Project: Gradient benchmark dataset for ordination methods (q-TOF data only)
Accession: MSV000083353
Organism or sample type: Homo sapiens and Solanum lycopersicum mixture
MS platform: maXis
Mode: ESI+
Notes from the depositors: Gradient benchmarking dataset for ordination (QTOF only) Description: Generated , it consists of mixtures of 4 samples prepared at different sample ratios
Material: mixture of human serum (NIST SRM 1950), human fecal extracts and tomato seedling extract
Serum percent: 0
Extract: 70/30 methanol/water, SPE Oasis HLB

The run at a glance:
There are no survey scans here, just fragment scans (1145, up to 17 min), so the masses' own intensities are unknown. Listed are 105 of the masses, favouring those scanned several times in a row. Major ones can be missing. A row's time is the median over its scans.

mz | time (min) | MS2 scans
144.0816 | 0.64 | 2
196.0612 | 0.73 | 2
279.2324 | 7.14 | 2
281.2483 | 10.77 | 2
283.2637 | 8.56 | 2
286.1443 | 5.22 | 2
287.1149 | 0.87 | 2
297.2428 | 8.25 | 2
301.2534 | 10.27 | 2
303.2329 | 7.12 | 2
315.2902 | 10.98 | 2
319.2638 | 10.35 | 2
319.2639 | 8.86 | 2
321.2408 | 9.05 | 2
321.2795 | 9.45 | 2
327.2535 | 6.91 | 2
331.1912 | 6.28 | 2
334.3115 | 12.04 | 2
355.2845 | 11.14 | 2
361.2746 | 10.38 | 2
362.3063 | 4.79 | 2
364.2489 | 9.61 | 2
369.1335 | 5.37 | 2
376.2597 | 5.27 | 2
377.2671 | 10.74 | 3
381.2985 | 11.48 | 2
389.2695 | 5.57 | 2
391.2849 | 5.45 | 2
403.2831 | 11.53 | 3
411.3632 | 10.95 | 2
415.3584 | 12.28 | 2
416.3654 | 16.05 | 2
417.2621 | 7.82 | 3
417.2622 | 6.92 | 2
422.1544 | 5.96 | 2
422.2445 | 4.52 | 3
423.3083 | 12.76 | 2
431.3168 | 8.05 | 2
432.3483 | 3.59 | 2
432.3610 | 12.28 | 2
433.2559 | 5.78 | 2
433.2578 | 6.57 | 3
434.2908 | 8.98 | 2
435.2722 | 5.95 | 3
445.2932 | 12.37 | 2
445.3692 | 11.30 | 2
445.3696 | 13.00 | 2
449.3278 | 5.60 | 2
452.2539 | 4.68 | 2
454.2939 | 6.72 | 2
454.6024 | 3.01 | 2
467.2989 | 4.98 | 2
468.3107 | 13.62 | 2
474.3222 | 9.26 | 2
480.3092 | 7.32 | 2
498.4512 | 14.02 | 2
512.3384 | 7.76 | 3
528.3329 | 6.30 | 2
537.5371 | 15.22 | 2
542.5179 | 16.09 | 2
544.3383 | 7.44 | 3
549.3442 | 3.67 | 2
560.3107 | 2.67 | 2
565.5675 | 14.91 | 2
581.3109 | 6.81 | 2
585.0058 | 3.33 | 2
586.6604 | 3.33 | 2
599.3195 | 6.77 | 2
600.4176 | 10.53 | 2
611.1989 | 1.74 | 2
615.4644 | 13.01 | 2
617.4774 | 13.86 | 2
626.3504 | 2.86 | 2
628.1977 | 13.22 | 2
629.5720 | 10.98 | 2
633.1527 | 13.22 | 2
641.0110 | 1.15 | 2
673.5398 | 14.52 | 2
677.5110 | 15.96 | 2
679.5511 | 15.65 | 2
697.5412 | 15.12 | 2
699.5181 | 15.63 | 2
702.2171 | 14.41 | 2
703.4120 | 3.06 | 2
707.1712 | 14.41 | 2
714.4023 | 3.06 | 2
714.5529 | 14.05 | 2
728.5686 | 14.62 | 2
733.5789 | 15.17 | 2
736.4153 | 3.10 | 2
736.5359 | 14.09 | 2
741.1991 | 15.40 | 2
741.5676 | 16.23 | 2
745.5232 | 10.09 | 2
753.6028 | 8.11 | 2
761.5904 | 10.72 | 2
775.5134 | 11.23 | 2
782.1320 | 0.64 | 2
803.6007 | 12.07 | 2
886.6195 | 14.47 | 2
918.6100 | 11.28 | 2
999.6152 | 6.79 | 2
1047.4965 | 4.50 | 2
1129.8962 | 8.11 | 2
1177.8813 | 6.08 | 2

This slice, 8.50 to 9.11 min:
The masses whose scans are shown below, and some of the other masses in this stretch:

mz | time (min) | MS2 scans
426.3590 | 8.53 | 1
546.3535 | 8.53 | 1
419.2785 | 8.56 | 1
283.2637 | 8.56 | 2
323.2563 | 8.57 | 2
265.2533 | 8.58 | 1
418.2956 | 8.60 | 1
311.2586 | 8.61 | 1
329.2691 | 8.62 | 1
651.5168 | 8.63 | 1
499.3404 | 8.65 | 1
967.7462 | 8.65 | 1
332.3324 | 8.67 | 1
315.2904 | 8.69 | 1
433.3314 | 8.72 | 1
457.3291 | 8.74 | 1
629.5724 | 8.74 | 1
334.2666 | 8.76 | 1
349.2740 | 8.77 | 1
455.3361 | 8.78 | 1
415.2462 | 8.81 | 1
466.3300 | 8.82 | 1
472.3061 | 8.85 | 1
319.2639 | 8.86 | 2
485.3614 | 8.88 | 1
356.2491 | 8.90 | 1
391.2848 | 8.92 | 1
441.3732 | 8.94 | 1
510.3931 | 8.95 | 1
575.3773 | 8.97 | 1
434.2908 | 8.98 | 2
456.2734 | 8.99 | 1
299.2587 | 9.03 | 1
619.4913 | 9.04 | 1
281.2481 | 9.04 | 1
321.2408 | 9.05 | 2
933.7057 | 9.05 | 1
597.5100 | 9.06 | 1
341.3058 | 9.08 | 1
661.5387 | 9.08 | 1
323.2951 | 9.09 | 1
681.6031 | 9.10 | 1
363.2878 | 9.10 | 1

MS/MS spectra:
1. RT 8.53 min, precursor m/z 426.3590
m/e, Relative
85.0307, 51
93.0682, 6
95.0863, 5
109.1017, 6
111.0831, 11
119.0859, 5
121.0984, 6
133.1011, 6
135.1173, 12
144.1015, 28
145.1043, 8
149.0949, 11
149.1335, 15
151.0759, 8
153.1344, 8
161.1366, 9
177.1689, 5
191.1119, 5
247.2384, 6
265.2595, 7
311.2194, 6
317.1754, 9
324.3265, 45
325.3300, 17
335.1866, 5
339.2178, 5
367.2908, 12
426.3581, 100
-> The ion is C25H48NO4+.

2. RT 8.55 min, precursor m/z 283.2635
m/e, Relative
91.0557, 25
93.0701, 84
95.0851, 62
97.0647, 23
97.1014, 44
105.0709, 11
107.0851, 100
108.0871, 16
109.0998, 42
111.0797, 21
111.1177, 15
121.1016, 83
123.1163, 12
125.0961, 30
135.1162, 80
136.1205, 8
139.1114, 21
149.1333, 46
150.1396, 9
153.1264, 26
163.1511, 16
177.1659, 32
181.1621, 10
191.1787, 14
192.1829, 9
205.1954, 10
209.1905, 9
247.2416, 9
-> Ion C18H35O2+, likely [M+H]+ of C18H34O2; structure open. Class: Fatty Acyls.
Peak formulas, by exact mass:
  m/z 93.0701 C7H9+
  m/z 95.0851 C7H11+
  m/z 97.0647 C6H9O+
  m/z 97.1014 C7H13+
  m/z 105.0709 C8H9+
  m/z 107.0851 C8H11+
  m/z 111.0797 C7H11O+
  m/z 111.1177 C8H15+
  m/z 121.1016 C9H13+
  m/z 123.1163 C9H15+
  m/z 125.0961 C8H13O+
  m/z 135.1162 C10H15+
  m/z 139.1114 C9H15O+
  m/z 149.1333 C11H17+
  m/z 205.1954 C15H25+
  m/z 209.1905 C14H25O+
  m/z 247.2416 C18H31+

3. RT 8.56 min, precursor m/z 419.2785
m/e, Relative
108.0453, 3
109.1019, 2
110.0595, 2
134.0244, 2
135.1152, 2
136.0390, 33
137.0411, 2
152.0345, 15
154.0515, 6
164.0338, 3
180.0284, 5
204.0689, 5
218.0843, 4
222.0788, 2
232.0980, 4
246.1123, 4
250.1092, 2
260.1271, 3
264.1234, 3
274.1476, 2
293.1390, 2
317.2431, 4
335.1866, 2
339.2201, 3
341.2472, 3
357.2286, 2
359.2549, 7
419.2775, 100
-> Ion formula probably C25H39O5+. A better scan would help confirm this.

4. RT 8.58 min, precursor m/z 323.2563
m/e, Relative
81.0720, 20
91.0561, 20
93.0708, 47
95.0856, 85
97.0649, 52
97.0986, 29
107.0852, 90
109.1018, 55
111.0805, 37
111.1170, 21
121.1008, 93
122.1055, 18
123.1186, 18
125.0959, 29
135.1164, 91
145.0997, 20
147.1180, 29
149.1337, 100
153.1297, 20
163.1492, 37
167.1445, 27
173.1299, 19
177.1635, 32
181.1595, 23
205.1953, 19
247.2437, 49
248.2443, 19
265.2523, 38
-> Ion formula probably C18H36NaO3+.
Structure candidates for C18H36O3 [M+Na]+, most likely first:
  0.24 18-hydroxyoctadecanoic acid, O=C(O)CCCCCCCCCCCCCCCCCO
  0.11 10(S)-Hydroxyoctadecanoic acid, CCCCCCCCC(O)CCCCCCCCC(=O)O
  0.04 9-hydroxy-octadecanoate, CCCCCCCCCC(O)CCCCCCCC(=O)O
  0.04 11-Hydroxystearic acid, CCCCCCCC(O)CCCCCCCCCC(=O)O
  0.57 other
Peak formulas, by exact mass:
  m/z 93.0708 C7H9+
  m/z 95.0856 C7H11+
  m/z 97.0649 C6H9O+
  m/z 107.0852 C8H11+
  m/z 109.1018 C8H13+
  m/z 111.0805 C7H11O+
  m/z 111.1170 C8H15+
  m/z 121.1008 C9H13+
  m/z 125.0959 C8H13O+
  m/z 135.1164 C10H15+
  m/z 163.1492 C12H19+
  m/z 177.1635 C13H21+
  m/z 181.1595 C12H21O+
  m/z 205.1953 C15H25+
  m/z 265.2523 C18H33O+

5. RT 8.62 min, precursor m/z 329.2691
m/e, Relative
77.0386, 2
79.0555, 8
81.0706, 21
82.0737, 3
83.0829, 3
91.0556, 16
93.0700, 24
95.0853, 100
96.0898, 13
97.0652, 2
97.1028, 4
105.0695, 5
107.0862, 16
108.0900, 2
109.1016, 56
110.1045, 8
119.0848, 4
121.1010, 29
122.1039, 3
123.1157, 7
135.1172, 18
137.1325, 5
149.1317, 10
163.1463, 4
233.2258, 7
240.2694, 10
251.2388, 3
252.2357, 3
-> [M+H]+ of C19H36O4; a weak lead is 1,2-dihydroxyheptadec-16-en-4-yl acetate, C=CCCCCCCCCCCCC(CC(O)CO)OC(C)=O or something close to it.
Peak formulas, by exact mass:
  m/z 81.0706 C6H9+
  m/z 93.0700 C7H9+
  m/z 95.0853 C7H11+
  m/z 105.0695 C8H9+
  m/z 107.0862 C8H11+
  m/z 109.1016 C8H13+
  m/z 119.0848 C9H11+
  m/z 121.1010 C9H13+
  m/z 135.1172 C10H15+
  m/z 137.1325 C10H17+
  m/z 149.1317 C11H17+
  m/z 233.2258 C17H29+

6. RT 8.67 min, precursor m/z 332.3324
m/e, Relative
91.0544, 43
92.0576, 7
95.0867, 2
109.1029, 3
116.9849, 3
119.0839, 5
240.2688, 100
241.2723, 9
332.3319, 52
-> [M]+ of C23H42N; a weak lead is Benzyl-dimethyl-tetradecylammonium, CCCCCCCCCCCCCC[N+](C)(C)Cc1ccccc1 or something close to it. A better scan would help confirm this.
Structure candidates for C23H42N [M]+, most likely first:
  0.26 Benzyl-dimethyl-tetradecylammonium, CCCCCCCCCCCCCC[N+](C)(C)Cc1ccccc1
  0.74 other
Peak formulas, by exact mass:
  m/z 91.0544 C7H7+
  m/z 240.2688 C16H34N+
  m/z 332.3319 C23H42N+ (precursor)

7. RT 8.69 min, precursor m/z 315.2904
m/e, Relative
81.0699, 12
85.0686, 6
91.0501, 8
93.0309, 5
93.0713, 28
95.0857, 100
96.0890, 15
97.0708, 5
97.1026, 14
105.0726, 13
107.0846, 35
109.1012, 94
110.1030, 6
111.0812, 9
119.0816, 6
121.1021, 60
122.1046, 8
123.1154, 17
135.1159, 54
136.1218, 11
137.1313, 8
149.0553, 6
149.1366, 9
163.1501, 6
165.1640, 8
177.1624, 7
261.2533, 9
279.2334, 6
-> Low-mass fragments fit 109.1012 C8H13+, 95.0857 C7H11+, 81.0699 C6H9+. No confident formula. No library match.

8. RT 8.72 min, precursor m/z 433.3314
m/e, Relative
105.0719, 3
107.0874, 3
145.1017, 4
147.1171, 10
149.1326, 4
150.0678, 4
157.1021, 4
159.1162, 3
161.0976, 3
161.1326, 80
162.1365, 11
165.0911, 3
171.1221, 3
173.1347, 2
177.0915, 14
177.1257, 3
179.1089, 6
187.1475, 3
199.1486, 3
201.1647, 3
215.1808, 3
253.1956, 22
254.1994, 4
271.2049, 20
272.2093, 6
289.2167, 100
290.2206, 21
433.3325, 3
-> [M+H]+ of C27H44O4; probably Chlorogenin, CC1CCC2(OC1)OC1CC3C4CC(O)C5CC(O)CCC5(C)C4CCC3(C)C1C2C or a near isomer.
Peak formulas, by exact mass:
  m/z 145.1017 C11H13+
  m/z 147.1171 C11H15+
  m/z 157.1021 C12H13+
  m/z 161.1326 C12H17+
  m/z 177.0915 C11H13O2+
  m/z 271.2049 C19H27O+
  m/z 289.2167 C19H29O2+
  m/z 433.3325 C27H45O4+ (precursor)

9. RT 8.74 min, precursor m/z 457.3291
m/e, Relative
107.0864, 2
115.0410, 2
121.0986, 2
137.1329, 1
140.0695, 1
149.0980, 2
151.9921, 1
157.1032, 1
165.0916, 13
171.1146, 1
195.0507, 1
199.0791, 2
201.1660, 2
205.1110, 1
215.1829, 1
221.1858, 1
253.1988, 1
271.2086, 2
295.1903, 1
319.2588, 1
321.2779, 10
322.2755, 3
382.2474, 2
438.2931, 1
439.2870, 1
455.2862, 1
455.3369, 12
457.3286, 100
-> Low-mass fragments fit 165.0916 C10H13O2+, 137.1329 C10H17+. No confident formula. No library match.

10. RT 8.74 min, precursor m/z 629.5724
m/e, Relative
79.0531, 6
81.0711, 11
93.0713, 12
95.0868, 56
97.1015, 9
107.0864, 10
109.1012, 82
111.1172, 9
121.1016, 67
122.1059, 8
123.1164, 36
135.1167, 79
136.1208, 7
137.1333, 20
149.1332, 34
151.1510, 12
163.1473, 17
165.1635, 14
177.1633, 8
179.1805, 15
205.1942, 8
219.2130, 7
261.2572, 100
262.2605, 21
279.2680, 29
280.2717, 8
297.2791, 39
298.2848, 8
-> Tentative formulas, best first: C38H77O6+ 0.79. If right, neutral C38H76O6, [M+H]+. If C38H77O6+: assigned product ions: 297.2791 C19H37O2+, 279.2680 C19H35O+, 261.2572 C19H33+, 205.1942 C15H25+, 179.1805 C13H23+, 177.1633 C13H21+, 165.1635 C12H21+, 163.1473 C12H19+, 149.1332 C11H17+, 137.1333 C10H17+, 135.1167 C10H15+, 123.1164 C9H15+, 121.1016 C9H13+, 111.1172 C8H15+, 109.1012 C8H13+, 107.0864 C8H11+, 97.1015 C7H13+. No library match.

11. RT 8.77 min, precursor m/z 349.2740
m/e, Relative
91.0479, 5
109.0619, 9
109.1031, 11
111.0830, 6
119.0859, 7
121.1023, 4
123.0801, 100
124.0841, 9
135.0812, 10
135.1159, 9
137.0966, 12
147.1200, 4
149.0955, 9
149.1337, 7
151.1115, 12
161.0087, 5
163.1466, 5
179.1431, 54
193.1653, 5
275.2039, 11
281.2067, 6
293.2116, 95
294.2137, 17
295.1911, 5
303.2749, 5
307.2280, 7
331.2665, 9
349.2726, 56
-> Ion C22H37O3+, likely [M+H]+ of C22H36O3; structure open.
Structure candidates for C22H36O3 [M+H]+, most likely first:
  0.41 CCCC=Cc1oc(CCCCCCCCCCC(=O)O)c(C)c1C
  0.59 other
Peak formulas, by exact mass:
  m/z 119.0859 C9H11+
  m/z 123.0801 C8H11O+
  m/z 135.0812 C9H11O+
  m/z 137.0966 C9H13O+
  m/z 149.0955 C10H13O+
  m/z 151.1115 C10H15O+
  m/z 179.1431 C12H19O+
  m/z 293.2116 C18H29O3+
  m/z 307.2280 C19H31O3+
  m/z 349.2726 C22H37O3+ (precursor)

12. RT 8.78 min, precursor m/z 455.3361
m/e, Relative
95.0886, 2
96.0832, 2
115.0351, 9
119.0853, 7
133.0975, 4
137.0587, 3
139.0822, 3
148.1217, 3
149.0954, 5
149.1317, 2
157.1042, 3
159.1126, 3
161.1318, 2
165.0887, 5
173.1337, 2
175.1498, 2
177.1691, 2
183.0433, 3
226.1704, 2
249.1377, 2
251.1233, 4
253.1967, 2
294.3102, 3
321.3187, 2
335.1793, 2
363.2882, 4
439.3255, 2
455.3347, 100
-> Low-mass fragments fit 159.1126 C7H15N2O2+, 133.0975 C5H13N2O2+, 119.0853 C9H11+. No confident formula. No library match.

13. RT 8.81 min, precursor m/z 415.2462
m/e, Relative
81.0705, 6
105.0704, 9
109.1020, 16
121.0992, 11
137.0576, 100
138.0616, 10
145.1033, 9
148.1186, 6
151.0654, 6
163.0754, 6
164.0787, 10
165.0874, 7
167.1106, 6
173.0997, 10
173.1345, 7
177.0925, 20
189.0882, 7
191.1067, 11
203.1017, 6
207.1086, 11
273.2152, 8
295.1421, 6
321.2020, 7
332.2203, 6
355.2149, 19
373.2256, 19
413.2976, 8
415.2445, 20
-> Ion formula probably C23H36NaO5+.
Peak formulas, by exact mass:
  m/z 81.0705 C6H9+
  m/z 105.0704 C8H9+
  m/z 109.1020 C8H13+
  m/z 137.0576 C6H10NaO2+
  m/z 163.0754 C10H11O2+
  m/z 189.0882 C10H14NaO2+
  m/z 191.1067 C12H15O2+
  m/z 415.2445 C23H36NaO5+ (precursor)

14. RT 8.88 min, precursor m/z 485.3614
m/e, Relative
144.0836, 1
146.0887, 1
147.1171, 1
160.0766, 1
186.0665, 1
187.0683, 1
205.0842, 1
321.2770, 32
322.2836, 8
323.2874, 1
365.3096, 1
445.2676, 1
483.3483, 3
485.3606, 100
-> Ion C29H50NaO4+, likely [M+Na]+ of C29H50O4; structure open. This ion alone may not settle the call.
Peak formulas, by exact mass:
  m/z 321.2770 C19H38NaO2+
  m/z 485.3606 C29H50NaO4+ (precursor)

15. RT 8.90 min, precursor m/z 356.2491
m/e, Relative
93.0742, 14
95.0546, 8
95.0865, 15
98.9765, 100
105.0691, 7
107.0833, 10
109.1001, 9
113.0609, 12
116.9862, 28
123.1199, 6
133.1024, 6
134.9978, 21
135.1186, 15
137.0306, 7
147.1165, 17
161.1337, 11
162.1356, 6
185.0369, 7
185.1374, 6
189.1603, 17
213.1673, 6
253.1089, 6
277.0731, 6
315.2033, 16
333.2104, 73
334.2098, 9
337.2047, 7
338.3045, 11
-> Low-mass fragments fit 147.1165 C11H15+. No confident formula. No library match.

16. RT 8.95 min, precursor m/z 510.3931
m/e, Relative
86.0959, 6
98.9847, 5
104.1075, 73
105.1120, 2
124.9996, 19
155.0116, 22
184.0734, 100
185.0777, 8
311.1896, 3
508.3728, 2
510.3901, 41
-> Probably LPC O-18:0, C26H56NO6P, as [M+H]+.
Peak formulas, by exact mass:
  m/z 86.0959 C5H12N+
  m/z 98.9847 H4O4P+
  m/z 104.1075 C5H14NO+
  m/z 124.9996 C2H6O4P+
  m/z 184.0734 C5H15NO4P+
  m/z 510.3901 C26H57NO6P+ (precursor)

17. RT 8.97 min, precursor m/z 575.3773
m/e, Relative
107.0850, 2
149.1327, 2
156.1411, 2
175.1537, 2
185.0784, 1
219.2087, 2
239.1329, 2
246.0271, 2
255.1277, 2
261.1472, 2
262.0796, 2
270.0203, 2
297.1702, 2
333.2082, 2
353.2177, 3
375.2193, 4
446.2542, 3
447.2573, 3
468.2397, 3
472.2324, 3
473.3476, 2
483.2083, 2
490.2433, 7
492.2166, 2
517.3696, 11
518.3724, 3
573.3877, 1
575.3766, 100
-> Low-mass fragments fit 149.1327 C11H17+, 107.0850 C8H11+. No confident formula. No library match.

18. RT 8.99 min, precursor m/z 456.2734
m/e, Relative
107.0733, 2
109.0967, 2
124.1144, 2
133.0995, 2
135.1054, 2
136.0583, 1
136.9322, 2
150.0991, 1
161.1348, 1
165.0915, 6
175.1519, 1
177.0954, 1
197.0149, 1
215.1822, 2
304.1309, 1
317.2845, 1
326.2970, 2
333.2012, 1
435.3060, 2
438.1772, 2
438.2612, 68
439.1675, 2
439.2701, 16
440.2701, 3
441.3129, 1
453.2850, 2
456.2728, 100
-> Ion formula probably C25H39NNaO5+. A better scan would help confirm this.
Peak formulas, by exact mass:
  m/z 165.0915 C10H13O2+
  m/z 438.2612 C25H37NNaO4+
  m/z 439.2701 C25H38NNaO4+•
  m/z 456.2728 C25H39NNaO5+ (precursor)

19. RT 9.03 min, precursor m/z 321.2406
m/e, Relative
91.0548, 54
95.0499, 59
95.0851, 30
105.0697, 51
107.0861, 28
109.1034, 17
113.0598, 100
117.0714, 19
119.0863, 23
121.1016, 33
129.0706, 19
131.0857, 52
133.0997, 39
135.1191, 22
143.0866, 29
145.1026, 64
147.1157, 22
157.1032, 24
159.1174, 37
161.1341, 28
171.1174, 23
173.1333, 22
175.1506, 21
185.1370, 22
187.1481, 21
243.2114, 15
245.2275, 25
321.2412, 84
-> Tentatively 10-Oxooctadecanoic acid, CCCCCCCCC(=O)CCCCCCCCC(=O)O (C18H34O3, [M+Na]+). Class: Fatty Acyls. This ion alone may not settle the call.
Peak formulas, by exact mass:
  m/z 91.0548 C7H7+
  m/z 95.0499 C6H7O+
  m/z 95.0851 C7H11+
  m/z 105.0697 C8H9+
  m/z 107.0861 C8H11+
  m/z 113.0598 C6H9O2+
  m/z 119.0863 C9H11+
  m/z 121.1016 C9H13+
  m/z 131.0857 C10H11+
  m/z 159.1174 C12H15+
  m/z 173.1333 C13H17+
  m/z 243.2114 C18H27+
  m/z 245.2275 C18H29+
  m/z 321.2412 C18H34NaO3+ (precursor)

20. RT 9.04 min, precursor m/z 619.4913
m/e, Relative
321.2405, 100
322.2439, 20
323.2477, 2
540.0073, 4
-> Elutes with scan 19, and together they fit one molecule, C18H34O3, as [M+Na]+ there and [2M+Na]+ here. The ion is then C36H68NaO6+.
Peak formulas, by exact mass:
  m/z 321.2405 C18H34NaO3+

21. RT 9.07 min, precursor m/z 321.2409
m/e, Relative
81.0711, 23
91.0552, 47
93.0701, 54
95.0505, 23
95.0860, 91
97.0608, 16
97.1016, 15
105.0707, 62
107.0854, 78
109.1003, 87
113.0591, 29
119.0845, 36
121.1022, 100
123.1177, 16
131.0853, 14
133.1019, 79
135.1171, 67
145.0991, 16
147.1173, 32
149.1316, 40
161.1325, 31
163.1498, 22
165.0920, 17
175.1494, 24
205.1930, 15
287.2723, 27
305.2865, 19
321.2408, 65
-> Tentatively 10-Oxooctadecanoic acid, CCCCCCCCC(=O)CCCCCCCCC(=O)O (C18H34O3, [M+Na]+). This ion alone may not settle the call.
Peak formulas, by exact mass:
  m/z 91.0552 C7H7+
  m/z 93.0701 C7H9+
  m/z 95.0860 C7H11+
  m/z 97.1016 C7H13+
  m/z 105.0707 C8H9+
  m/z 107.0854 C8H11+
  m/z 109.1003 C8H13+
  m/z 113.0591 C6H9O2+
  m/z 121.1022 C9H13+
  m/z 123.1177 C9H15+
  m/z 131.0853 C10H11+
  m/z 133.1019 C10H13+
  m/z 135.1171 C10H15+
  m/z 147.1173 C11H15+
  m/z 149.1316 C11H17+
  m/z 161.1325 C12H17+
  m/z 321.2408 C18H34NaO3+ (precursor)

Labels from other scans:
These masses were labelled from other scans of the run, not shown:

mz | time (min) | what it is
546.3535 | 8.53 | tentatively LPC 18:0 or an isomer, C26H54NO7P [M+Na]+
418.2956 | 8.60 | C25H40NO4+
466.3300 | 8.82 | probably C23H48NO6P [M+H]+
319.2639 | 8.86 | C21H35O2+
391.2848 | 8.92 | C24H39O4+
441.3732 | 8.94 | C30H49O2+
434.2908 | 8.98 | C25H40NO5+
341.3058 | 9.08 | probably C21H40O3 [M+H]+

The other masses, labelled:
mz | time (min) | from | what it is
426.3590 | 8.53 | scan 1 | probably C25H48NO4+
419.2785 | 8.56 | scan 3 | tentatively C25H39O5+
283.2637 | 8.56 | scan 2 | probably C18H34O2 [M+H]+
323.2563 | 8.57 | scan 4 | tentatively C18H36NaO3+
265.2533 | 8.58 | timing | probably [M+H-H2O]+ of the molecule that gives 283.2637 (C18H34O2)
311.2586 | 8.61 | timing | probably [M+H-H2O]+ of the molecule that gives 329.2691 (tentatively 1,2-dihydroxyheptadec-16-en-4-yl acetate or an isomer)
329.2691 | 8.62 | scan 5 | tentatively 1,2-dihydroxyheptadec-16-en-4-yl acetate or an isomer, C19H36O4 [M+H]+
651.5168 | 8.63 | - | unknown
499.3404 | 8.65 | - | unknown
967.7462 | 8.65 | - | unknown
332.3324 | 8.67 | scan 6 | tentatively Benzyl-dimethyl-tetradecylammonium or an isomer, C23H42N [M]+, usually a lab contaminant
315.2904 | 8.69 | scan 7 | unknown
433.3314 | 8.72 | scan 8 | likely Chlorogenin or an isomer, C27H44O4 [M+H]+
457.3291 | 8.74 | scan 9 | unknown
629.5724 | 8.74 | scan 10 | unknown
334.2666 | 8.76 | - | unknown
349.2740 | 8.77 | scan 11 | probably C22H36O3 [M+H]+
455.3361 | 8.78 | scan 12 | unknown
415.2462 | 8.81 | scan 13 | tentatively C23H36NaO5+
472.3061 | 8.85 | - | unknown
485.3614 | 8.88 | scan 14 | probably C29H50O4 [M+Na]+
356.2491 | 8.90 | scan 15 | unknown
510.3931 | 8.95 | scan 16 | likely LPC O-18:0, C26H56NO6P [M+H]+
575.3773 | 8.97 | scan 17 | unknown
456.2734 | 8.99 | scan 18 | tentatively C25H39NNaO5+
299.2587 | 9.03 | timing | probably [M+H]+ of the molecule that gives 321.2408 (tentatively 10-Oxooctadecanoic acid)
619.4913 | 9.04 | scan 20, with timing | probably [2M+Na]+ of the molecule that gives 321.2408 (tentatively 10-Oxooctadecanoic acid)
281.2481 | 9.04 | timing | probably [M+H-H2O]+ of the molecule that gives 321.2408 (tentatively 10-Oxooctadecanoic acid)
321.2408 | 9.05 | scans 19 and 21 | tentatively 10-Oxooctadecanoic acid, C18H34O3 [M+Na]+
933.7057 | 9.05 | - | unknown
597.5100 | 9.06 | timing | probably [2M+H]+ of the molecule that gives 321.2408 (tentatively 10-Oxooctadecanoic acid)
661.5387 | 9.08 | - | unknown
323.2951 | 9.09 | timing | probably [M+H-H2O]+ of the molecule that gives 341.3058 (C21H40O3)
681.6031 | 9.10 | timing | probably [2M+H]+ of the molecule that gives 341.3058 (C21H40O3)
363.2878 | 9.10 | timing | probably [M+Na]+ of the molecule that gives 341.3058 (C21H40O3)

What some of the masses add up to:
- At 8.56 min, 2 masses probably come from one molecule, C18H34O2: 283.2637 [M+H]+ and 265.2533 [M+H-H2O]+.
- At 8.62 min, 2 masses probably come from one molecule, tentatively 1,2-dihydroxyheptadec-16-en-4-yl acetate or an isomer (C19H36O4): 329.2691 [M+H]+ and 311.2586 [M+H-H2O]+.
- At 9.05 min, 5 masses probably come from one molecule, tentatively 10-Oxooctadecanoic acid (C18H34O3): 321.2408 [M+Na]+, 299.2587 [M+H]+, 281.2481 [M+H-H2O]+, 597.5100 [2M+H]+ and 619.4913 [2M+Na]+.
- At 9.08 min, 4 masses probably come from one molecule, C21H40O3: 341.3058 [M+H]+, 363.2878 [M+Na]+, 323.2951 [M+H-H2O]+ and 681.6031 [2M+H]+.